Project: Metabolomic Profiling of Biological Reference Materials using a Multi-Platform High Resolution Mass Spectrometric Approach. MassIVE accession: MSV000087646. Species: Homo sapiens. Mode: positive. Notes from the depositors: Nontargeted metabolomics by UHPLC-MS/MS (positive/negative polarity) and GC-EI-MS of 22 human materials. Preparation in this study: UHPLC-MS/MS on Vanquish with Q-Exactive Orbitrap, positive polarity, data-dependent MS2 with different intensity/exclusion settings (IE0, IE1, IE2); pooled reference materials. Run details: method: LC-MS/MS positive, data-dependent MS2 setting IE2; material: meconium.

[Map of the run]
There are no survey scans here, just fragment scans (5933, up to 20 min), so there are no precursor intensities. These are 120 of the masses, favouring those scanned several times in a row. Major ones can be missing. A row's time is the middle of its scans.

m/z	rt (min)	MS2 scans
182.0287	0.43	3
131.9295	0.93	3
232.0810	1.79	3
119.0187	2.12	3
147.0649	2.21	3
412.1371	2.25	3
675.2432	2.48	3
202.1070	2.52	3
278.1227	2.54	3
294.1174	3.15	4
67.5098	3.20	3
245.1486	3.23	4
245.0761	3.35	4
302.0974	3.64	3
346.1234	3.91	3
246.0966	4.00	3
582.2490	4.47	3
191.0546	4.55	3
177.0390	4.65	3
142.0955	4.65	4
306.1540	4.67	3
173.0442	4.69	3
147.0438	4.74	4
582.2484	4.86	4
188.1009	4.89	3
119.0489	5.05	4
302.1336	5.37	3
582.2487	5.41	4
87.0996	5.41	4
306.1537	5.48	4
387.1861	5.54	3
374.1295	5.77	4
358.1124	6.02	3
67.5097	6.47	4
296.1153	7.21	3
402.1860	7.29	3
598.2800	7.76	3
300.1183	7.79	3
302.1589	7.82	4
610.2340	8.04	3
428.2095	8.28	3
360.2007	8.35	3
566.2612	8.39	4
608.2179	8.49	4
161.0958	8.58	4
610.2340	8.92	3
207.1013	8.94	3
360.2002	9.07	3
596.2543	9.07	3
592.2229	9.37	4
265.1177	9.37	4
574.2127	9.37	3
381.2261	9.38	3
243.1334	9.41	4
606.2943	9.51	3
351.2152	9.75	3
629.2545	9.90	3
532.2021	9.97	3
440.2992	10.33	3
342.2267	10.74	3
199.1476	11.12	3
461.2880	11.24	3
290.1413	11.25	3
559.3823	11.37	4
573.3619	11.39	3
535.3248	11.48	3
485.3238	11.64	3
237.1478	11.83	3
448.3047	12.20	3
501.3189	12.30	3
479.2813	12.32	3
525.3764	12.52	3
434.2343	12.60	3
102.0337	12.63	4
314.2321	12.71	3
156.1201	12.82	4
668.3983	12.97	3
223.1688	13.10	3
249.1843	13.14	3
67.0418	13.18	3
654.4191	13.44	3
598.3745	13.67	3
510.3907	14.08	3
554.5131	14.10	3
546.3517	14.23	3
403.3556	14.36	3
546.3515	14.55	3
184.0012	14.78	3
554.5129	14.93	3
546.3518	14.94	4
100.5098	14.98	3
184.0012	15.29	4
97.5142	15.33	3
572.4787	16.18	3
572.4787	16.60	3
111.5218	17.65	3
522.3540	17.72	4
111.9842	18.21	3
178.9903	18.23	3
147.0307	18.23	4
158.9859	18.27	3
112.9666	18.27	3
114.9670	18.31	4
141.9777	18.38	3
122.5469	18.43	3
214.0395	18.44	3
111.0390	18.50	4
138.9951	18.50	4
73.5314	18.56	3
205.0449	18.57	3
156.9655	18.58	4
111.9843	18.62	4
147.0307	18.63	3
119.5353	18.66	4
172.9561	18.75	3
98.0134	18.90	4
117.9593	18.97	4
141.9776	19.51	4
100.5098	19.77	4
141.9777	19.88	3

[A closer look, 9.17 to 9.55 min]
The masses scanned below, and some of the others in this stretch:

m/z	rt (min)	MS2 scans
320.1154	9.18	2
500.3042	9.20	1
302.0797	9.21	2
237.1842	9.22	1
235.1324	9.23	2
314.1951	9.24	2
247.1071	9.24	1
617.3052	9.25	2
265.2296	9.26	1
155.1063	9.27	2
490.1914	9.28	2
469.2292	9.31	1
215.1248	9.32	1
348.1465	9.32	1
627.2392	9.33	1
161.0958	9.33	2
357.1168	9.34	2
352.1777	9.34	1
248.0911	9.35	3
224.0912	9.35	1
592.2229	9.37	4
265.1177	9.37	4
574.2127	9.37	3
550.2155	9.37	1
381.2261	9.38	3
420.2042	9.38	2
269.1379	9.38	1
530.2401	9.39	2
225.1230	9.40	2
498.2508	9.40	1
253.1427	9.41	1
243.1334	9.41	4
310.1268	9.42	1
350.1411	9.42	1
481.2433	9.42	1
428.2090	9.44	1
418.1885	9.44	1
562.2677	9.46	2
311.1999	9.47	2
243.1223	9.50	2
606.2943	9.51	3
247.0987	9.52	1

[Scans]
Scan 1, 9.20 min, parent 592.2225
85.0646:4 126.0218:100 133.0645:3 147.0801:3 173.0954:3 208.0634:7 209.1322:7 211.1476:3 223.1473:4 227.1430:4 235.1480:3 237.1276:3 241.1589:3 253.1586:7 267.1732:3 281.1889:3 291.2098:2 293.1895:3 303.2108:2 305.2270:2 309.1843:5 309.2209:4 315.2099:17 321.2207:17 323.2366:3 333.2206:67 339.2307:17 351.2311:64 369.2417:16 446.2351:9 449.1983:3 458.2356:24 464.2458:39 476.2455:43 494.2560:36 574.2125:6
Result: Ion formula C26H42NO10S2+; adduct and structure open. Likely class: Steroids and steroid derivatives.
Peak formulas, by exact mass: 126.0218 = C2H8NO3S+ | 208.0634 = C7H14NO4S+ | 209.1322 = C16H17+ | 227.1430 = C16H19O+ | 253.1586 = C18H21O+ | 309.1843 = C21H25O2+ | 315.2099 = C24H27+ | 321.2207 = C23H29O+ | 333.2206 = C24H29O+ | 339.2307 = C23H31O2+ | 351.2311 = C24H31O2+ | 369.2417 = C24H33O3+ | 446.2351 = C25H36NO4S+ | 464.2458 = C25H38NO5S+ | 494.2560 = C26H40NO6S+ loss of H2O4S | 574.2125 = C26H40NO9S2+ loss of H2O

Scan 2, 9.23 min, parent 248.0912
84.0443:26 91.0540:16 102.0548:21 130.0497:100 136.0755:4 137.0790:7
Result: Tentatively N-Phenylacetylglutamic acid, O=C(O)CCC(NC(=O)Cc1ccccc1)C(=O)O or a related isomer (C13H15NO5, [M+H-H2O]+). Likely class: Carboxylic acids and derivatives.
Peak formulas, by exact mass: 84.0443 = C4H6NO+ | 91.0540 = C7H7+ | 102.0548 = C4H8NO2+ | 130.0497 = C5H8NO3+ | 136.0755 = C8H10NO+
Chance of each structure for C13H15NO5 [M+H-H2O]+: N-Phenylacetylglutamic acid, O=C(O)CCC(NC(=O)Cc1ccccc1)C(=O)O, p=44% | other, p=56%

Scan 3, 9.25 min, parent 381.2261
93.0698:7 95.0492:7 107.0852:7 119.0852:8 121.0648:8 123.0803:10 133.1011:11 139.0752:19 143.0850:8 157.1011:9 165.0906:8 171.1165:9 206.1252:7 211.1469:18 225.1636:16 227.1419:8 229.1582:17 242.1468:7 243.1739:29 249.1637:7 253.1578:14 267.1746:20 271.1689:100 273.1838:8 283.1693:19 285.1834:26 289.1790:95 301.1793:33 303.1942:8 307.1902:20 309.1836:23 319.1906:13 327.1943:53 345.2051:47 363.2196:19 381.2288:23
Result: Ion formula probably C21H33O6+.
Peak formulas, by exact mass: 93.0698 = C7H9+ | 95.0492 = C6H7O+ | 107.0852 = C8H11+ | 119.0852 = C9H11+ | 121.0648 = C8H9O+ | 123.0803 = C8H11O+ | 133.1011 = C10H13+ | 139.0752 = C8H11O2+ | 143.0850 = C11H11+ | 157.1011 = C12H13+ | 165.0906 = C10H13O2+ | 171.1165 = C13H15+ | 229.1582 = C16H21O+ | 243.1739 = C17H23O+ | 249.1637 = C19H21+ | 253.1578 = C18H21O+ | 267.1746 = C19H23O+ | 271.1689 = C18H23O2+ | 273.1838 = C18H25O2+ | 283.1693 = C19H23O2+ | 285.1834 = C19H25O2+ | 289.1790 = C18H25O3+ loss of C3H8O3 | 301.1793 = C19H25O3+ | 303.1942 = C19H27O3+ loss of C2H6O3 | 307.1902 = C18H27O4+ loss of C3H6O2 | 309.1836 = C21H25O2+ | 319.1906 = C19H27O4+ loss of C2H6O2 | 327.1943 = C21H27O3+ loss of 3 H2O | 345.2051 = C21H29O4+ loss of 2 H2O | 381.2288 = precursor

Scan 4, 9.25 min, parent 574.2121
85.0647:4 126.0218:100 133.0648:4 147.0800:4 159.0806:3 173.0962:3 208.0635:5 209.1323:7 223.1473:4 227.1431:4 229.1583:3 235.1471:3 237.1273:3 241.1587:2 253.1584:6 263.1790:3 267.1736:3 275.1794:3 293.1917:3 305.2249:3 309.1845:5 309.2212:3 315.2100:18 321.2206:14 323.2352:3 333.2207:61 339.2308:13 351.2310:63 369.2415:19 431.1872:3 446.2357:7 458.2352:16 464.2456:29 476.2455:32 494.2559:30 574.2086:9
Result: Ion formula C26H40NO9S2+; adduct and structure open.
Peak formulas, by exact mass: 126.0218 = C2H8NO3S+ | 208.0635 = C7H14NO4S+ | 209.1323 = C16H17+ | 223.1473 = C17H19+ | 227.1431 = C16H19O+ | 253.1584 = C18H21O+ | 309.1845 = C21H25O2+ | 315.2100 = C24H27+ | 321.2206 = C23H29O+ | 333.2207 = C24H29O+ | 339.2308 = C23H31O2+ | 351.2310 = C24H31O2+ | 369.2415 = C24H33O3+ | 446.2357 = C25H36NO4S+ | 464.2456 = C25H38NO5S+ | 476.2455 = C26H38NO5S+ loss of H2O4S | 494.2559 = C26H40NO6S+ loss of SO3 | 574.2086 = precursor

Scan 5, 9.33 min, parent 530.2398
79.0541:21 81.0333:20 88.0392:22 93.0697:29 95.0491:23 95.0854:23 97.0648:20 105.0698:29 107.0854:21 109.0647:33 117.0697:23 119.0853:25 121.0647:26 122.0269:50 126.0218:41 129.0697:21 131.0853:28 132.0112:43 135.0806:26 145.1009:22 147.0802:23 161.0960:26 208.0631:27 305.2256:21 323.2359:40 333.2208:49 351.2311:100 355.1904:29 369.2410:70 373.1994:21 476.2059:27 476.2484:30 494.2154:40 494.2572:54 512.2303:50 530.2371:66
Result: Mass differences fit H2O to 512.2303. Low-mass fragments fit 145.1009 C11H13+, 135.0806 C9H11O+, 131.0853 C10H11+, 129.0697 C10H9+, 121.0647 C8H9O+, 119.0853 C9H11+, 117.0697 C9H9+, 109.0647 C7H9O+, 107.0854 C8H11+, 105.0698 C8H9+, 97.0648 C6H9O+, 95.0854 C7H11+, 95.0491 C6H7O+, 93.0697 C7H9+, 88.0392 C3H6NO2+, 81.0333 C5H5O+, 79.0541 C6H7+.

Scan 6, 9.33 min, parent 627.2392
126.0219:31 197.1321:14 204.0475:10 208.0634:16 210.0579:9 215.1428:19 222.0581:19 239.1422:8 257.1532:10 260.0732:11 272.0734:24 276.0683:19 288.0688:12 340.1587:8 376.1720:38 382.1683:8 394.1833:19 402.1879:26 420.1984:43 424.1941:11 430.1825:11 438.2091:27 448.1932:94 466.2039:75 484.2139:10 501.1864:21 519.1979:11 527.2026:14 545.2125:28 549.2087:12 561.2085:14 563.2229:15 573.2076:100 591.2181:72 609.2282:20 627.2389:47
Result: Mass differences fit H2O to 609.2282, 2 H2O to 591.2181, 3 H2O to 573.2076, CH2O2 + H2O to 563.2229.

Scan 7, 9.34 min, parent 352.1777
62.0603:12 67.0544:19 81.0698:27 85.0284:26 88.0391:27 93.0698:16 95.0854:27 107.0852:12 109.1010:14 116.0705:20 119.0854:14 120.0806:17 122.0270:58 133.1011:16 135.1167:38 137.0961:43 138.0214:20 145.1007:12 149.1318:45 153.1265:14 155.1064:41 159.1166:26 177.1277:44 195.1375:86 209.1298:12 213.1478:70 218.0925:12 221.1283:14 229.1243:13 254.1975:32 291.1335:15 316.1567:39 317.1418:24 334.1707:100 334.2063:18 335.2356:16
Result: Mass differences fit H2O + NH3 to 317.1418, 2 H2O to 316.1567. Low-mass fragments fit 159.1166 C12H15+, 155.1064 C9H15O2+, 149.1318 C11H17+, 145.1007 C11H13+, 137.0961 C9H13O+, 135.1167 C10H15+, 133.1011 C10H13+, 120.0806 C8H10N+, 119.0854 C9H11+, 116.0705 C5H10NO2+, 109.1010 C8H13+, 107.0852 C8H11+, 95.0854 C7H11+, 93.0698 C7H9+, 88.0391 C3H6NO2+, 85.0284 C4H5O2+, 81.0698 C6H9+, 67.0544 C5H7+, 62.0603 C2H8NO+. Possible markers: 120.0806 (phenylalanine immonium).

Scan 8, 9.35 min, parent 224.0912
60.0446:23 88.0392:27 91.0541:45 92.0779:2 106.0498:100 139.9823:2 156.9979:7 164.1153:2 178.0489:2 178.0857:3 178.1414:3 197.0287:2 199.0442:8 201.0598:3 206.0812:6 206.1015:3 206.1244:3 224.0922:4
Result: C11H14NO4+; most likely C11H13NO4 as [M+H]+. No structure assigned. Likely class: Carboxylic acids and derivatives.
Peak formulas, by exact mass: 60.0446 = C2H6NO+ | 88.0392 = C3H6NO2+ | 91.0541 = C7H7+ | 106.0498 = C3H8NO3+ | 206.0812 = C11H12NO3+ loss of H2O | 224.0922 = precursor
Chance of each structure for C11H13NO4 [M+H]+: phenylacetylserine, O=C(Cc1ccccc1)NC(CO)C(=O)O, p=22% | other, p=78%

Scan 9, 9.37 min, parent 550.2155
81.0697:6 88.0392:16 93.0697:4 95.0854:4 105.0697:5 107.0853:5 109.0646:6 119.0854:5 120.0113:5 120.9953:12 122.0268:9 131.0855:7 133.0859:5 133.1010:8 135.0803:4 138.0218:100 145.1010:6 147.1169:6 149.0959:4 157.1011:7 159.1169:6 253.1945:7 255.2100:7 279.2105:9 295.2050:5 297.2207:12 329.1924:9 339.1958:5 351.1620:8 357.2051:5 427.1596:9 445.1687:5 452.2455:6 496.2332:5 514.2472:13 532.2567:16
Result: Low-mass fragments fit 159.1169 C12H15+, 157.1011 C12H13+, 147.1169 C11H15+, 145.1010 C11H13+, 133.1010 C10H13+, 133.0859 C6H13O3+, 131.0855 C10H11+, 119.0854 C9H11+, 109.0646 C7H9O+, 105.0697 C8H9+, 88.0392 C3H6NO2+, 81.0697 C6H9+.

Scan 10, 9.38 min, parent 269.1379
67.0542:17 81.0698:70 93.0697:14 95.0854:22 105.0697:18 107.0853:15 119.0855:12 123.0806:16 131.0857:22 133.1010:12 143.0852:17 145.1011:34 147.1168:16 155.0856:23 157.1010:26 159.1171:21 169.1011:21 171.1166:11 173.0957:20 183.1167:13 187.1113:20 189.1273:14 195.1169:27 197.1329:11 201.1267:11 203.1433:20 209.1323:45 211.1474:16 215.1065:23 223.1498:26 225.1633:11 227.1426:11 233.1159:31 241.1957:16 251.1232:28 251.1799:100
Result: Ion formula probably C14H21O5+.
Peak formulas, by exact mass: 67.0542 = C5H7+ | 81.0698 = C6H9+ | 93.0697 = C7H9+ | 95.0854 = C7H11+ | 105.0697 = C8H9+ | 107.0853 = C8H11+ | 119.0855 = C9H11+ | 123.0806 = C8H11O+ | 131.0857 = C10H11+ | 133.1010 = C10H13+ | 143.0852 = C11H11+ | 145.1011 = C11H13+ | 147.1168 = C11H15+ | 155.0856 = C12H11+ | 157.1010 = C12H13+ | 159.1171 = C12H15+ | 169.1011 = C13H13+ | 171.1166 = C13H15+ | 173.0957 = C12H13O+ | 187.1113 = C13H15O+ | 189.1273 = C13H17O+ loss of CH4O4 | 215.1065 = C14H15O2+ loss of 3 H2O

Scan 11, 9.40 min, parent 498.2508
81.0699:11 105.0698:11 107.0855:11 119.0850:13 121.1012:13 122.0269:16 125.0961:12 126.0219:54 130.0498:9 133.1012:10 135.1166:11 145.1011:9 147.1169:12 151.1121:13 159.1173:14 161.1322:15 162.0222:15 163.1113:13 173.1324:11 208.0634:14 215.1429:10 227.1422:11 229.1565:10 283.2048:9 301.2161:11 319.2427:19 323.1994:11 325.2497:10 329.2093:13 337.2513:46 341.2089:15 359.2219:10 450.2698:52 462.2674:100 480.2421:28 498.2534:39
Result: Ion formula probably C25H40NO7S+.
Peak formulas, by exact mass: 81.0699 = C6H9+ | 105.0698 = C8H9+ | 107.0855 = C8H11+ | 119.0850 = C9H11+ | 121.1012 = C9H13+ | 122.0269 = C3H8NO2S+ | 125.0961 = C8H13O+ | 126.0219 = C2H8NO3S+ | 130.0498 = C5H8NO3+ | 133.1012 = C10H13+ | 135.1166 = C10H15+ | 145.1011 = C11H13+ | 147.1169 = C11H15+ | 151.1121 = C10H15O+ | 159.1173 = C12H15+ | 161.1322 = C12H17+ | 162.0222 = C5H8NO3S+ | 163.1113 = C11H15O+ | 173.1324 = C13H17+ | 208.0634 = C7H14NO4S+ | 215.1429 = C15H19O+ | 227.1422 = C16H19O+ | 283.2048 = C20H27O+ | 301.2161 = C20H29O2+ | 319.2427 = C24H31+ | 323.1994 = C22H27O2+ | 337.2513 = C24H33O+ | 359.2219 = C22H31O4+ | 480.2421 = C25H38NO6S+ loss of H2O | 498.2534 = precursor

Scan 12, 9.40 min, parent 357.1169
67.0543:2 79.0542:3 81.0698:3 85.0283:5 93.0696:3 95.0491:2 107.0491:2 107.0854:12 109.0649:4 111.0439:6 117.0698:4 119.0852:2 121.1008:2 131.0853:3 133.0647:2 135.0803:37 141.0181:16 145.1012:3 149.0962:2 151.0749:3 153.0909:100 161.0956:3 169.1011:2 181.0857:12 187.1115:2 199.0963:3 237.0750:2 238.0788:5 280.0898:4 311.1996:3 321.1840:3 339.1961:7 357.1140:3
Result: Ion formula probably C16H21O9+.
Peak formulas, by exact mass: 85.0283 = C4H5O2+ | 107.0854 = C8H11+ | 111.0439 = C6H7O2+ | 117.0698 = C9H9+ | 135.0803 = C9H11O+ | 141.0181 = C6H5O4+ | 153.0909 = C9H13O2+ | 181.0857 = C10H13O3+ | 357.1140 = precursor

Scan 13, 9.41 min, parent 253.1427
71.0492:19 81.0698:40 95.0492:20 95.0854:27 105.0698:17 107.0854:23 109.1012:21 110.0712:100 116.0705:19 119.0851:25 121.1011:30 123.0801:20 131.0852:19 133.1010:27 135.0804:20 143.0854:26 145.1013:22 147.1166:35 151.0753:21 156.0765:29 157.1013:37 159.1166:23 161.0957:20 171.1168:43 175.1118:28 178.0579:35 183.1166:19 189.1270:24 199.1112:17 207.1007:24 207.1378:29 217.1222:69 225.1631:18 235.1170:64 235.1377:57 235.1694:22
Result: Ion formula C14H21O4+; adduct and structure open.
Peak formulas, by exact mass: 71.0492 = C4H7O+ | 81.0698 = C6H9+ | 95.0492 = C6H7O+ | 95.0854 = C7H11+ | 105.0698 = C8H9+ | 107.0854 = C8H11+ | 109.1012 = C8H13+ | 119.0851 = C9H11+ | 121.1011 = C9H13+ | 123.0801 = C8H11O+ | 131.0852 = C10H11+ | 133.1010 = C10H13+ | 135.0804 = C9H11O+ | 143.0854 = C11H11+ | 145.1013 = C11H13+ | 147.1166 = C11H15+ | 151.0753 = C9H11O2+ | 157.1013 = C12H13+ | 159.1166 = C12H15+ loss of C2H6O4 | 161.0957 = C11H13O+ loss of C3H8O3 | 171.1168 = C13H15+ | 175.1118 = C12H15O+ loss of C2H6O3 | 189.1270 = C13H17O+ loss of CH2O2 + H2O | 199.1112 = C14H15O+ loss of 3 H2O | 207.1007 = C12H15O3+ loss of C2H6O | 207.1378 = C13H19O2+ loss of CH2O2 | 217.1222 = C14H17O2+ loss of 2 H2O

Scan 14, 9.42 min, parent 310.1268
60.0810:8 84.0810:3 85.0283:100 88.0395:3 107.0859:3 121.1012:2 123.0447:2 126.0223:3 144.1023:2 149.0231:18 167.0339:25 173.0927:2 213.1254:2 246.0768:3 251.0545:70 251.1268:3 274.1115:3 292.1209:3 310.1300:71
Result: Mass differences fit C3H9N to 251.0545. Low-mass fragments fit 85.0283 C4H5O2+, 60.0810 C3H10N+. Possible markers: 85.0283 (the acylcarnitine marker). Candidate ion formulas, none certain: C15H20NO6+ 0.25. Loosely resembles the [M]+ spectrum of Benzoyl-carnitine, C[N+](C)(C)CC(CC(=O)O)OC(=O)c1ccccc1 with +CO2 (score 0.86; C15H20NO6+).

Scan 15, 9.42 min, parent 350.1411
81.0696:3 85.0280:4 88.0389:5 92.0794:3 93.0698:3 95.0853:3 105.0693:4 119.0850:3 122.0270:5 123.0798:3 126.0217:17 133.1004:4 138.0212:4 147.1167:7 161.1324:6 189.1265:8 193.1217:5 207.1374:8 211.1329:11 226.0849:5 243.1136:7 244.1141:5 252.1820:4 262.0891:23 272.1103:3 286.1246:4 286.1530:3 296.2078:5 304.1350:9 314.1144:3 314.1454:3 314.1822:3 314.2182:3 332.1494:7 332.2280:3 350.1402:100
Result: Ion formula probably C18H24NO4S+.
Peak formulas, by exact mass: 81.0696 = C6H9+ | 85.0280 = C4H5O2+ | 88.0389 = C3H6NO2+ | 93.0698 = C7H9+ | 95.0853 = C7H11+ | 105.0693 = C8H9+ | 119.0850 = C9H11+ | 122.0270 = C3H8NO2S+ | 123.0798 = C8H11O+ | 126.0217 = C2H8NO3S+ | 133.1004 = C10H13+ | 138.0212 = C3H8NO3S+ | 147.1167 = C11H15+ | 161.1324 = C12H17+ | 189.1265 = C13H17O+ | 193.1217 = C12H17O2+ | 207.1374 = C13H19O2+ | 211.1329 = C12H19O3+ | 262.0891 = C14H16NO2S+ loss of C4H8O2 | 272.1103 = C16H18NOS+ loss of C2H6O3 | 286.1246 = C17H20NOS+ loss of CH2O2 + H2O | 304.1350 = C17H22NO2S+ loss of CH2O2 | 350.1402 = precursor
Chance of each structure for C18H23NO4S [M+H]+: Estrone sulfamate, CC12CCC3c4ccc(OS(N)(=O)=O)cc4CCC3C1CCC2=O, p=14% | O=C(O)CCCC=CCC1=CCCC1NS(=O)(=O)c1ccccc1, p=4% | other, p=82%

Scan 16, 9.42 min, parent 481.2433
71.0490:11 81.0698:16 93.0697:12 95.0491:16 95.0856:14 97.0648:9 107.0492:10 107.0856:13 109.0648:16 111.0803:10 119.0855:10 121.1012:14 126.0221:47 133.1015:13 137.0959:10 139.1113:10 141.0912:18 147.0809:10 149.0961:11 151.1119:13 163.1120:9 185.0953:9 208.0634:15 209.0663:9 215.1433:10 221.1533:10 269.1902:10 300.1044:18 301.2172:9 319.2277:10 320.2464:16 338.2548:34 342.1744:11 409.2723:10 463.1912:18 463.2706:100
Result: Low-mass fragments fit 163.1120 C11H15O+, 151.1119 C10H15O+, 149.0961 C10H13O+, 141.0912 C8H13O2+, 139.1113 C9H15O+, 137.0959 C9H13O+, 133.1015 C10H13+, 121.1012 C9H13+, 119.0855 C9H11+, 111.0803 C7H11O+, 109.0648 C7H9O+, 107.0856 C8H11+, 107.0492 C7H7O+, 97.0648 C6H9O+, 95.0856 C7H11+, 95.0491 C6H7O+, 93.0697 C7H9+, 81.0698 C6H9+, 71.0490 C4H7O+.

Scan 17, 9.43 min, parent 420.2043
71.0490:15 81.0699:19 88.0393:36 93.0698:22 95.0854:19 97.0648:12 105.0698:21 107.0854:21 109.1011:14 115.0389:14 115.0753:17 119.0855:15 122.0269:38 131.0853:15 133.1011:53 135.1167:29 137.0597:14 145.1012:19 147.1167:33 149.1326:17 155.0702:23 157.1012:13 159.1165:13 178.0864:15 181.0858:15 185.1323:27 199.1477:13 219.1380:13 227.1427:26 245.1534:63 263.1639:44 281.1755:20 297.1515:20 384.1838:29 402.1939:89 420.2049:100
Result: C19H34NO7S+; most likely C19H33NO7S as [M+H]+. No structure assigned.
Peak formulas, by exact mass: 71.0490 = C4H7O+ | 81.0699 = C6H9+ | 88.0393 = C3H6NO2+ | 93.0698 = C7H9+ | 95.0854 = C7H11+ | 97.0648 = C6H9O+ | 105.0698 = C8H9+ | 107.0854 = C8H11+ | 109.1011 = C8H13+ | 115.0389 = C5H7O3+ | 115.0753 = C6H11O2+ | 119.0855 = C9H11+ | 122.0269 = C3H8NO2S+ | 131.0853 = C10H11+ | 133.1011 = C10H13+ | 135.1167 = C10H15+ | 137.0597 = C8H9O2+ | 145.1012 = C11H13+ | 147.1167 = C11H15+ | 149.1326 = C11H17+ | 155.0702 = C8H11O3+ | 157.1012 = C12H13+ | 159.1165 = C12H15+ | 178.0864 = C10H12NO2+ | 181.0858 = C10H13O3+ | 185.1323 = C14H17+ | 199.1477 = C15H19+ | 219.1380 = C14H19O2+ | 227.1427 = C16H19O+ | 245.1534 = C16H21O2+ | 263.1639 = C16H23O3+ | 281.1755 = C16H25O4+ | 297.1515 = C16H25O3S+ | 384.1838 = C19H30NO5S+ loss of 2 H2O | 402.1939 = C19H32NO6S+ loss of H2O | 420.2049 = precursor

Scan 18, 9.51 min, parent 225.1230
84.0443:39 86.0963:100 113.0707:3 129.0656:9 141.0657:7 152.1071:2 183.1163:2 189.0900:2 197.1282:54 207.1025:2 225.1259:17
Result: Ion formula C11H17N2O3+; adduct and structure open. Likely class: Carboxylic acids and derivatives.
Peak formulas, by exact mass: 84.0443 = C4H6NO+ | 86.0963 = C5H12N+ | 129.0656 = C5H9N2O2+ loss of C6H8O | 141.0657 = C6H9N2O2+ loss of C5H8O | 197.1282 = C10H17N2O2+ loss of CO
Chance of each structure: Pyroglutamylleucine, CC(C)CC(NC(=O)C1CCC(=O)N1)C(=O)O as [M+H-H2O]+, p=14% | CC(C)CC1NC(=O)C(CCC(=O)O)NC1=O as [M+H-H2O]+, p=13% | CC(C)CC1NC(=O)C2CC(=O)CN2C1=O as [M+H]+ (in silico), p=3% | other, p=70%

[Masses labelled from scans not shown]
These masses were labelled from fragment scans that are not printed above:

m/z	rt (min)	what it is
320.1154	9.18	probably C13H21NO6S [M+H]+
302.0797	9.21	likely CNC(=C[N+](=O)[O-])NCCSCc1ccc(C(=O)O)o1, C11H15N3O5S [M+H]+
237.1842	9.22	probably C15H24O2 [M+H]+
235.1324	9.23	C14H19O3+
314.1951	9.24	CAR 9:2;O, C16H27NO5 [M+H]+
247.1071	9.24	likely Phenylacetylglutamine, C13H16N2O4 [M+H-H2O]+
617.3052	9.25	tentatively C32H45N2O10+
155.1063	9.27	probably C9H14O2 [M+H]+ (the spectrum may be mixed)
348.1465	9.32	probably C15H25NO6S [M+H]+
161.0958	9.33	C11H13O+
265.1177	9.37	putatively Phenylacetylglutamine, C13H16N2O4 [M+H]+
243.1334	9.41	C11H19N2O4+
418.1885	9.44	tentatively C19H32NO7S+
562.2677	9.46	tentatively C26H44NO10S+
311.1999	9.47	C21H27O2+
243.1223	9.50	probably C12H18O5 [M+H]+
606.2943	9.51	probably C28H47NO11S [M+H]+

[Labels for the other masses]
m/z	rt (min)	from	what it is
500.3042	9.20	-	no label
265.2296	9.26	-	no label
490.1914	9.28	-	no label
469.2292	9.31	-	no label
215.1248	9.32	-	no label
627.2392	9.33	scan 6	no label
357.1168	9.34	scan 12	tentatively C16H21O9+
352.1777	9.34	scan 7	no label
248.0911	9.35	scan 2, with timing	tentatively N-Phenylacetylglutamic acid or an isomer, C13H15NO5 [M+H-H2O]+, though it may just be [M+H-NH3]+ of the molecule that gives 265.1177 (putatively Phenylacetylglutamine)
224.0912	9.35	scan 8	probably C11H13NO4 [M+H]+
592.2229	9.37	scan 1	C26H42NO10S2+
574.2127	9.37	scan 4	C26H40NO9S2+
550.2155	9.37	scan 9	no label
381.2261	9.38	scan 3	tentatively C21H33O6+
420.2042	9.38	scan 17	probably C19H33NO7S [M+H]+
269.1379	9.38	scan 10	tentatively C14H21O5+
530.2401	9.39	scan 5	no label
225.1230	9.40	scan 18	C11H17N2O3+
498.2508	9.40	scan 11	tentatively C25H40NO7S+
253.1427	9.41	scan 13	C14H21O4+
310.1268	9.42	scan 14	no label
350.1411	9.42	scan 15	tentatively C18H24NO4S+
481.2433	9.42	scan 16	no label
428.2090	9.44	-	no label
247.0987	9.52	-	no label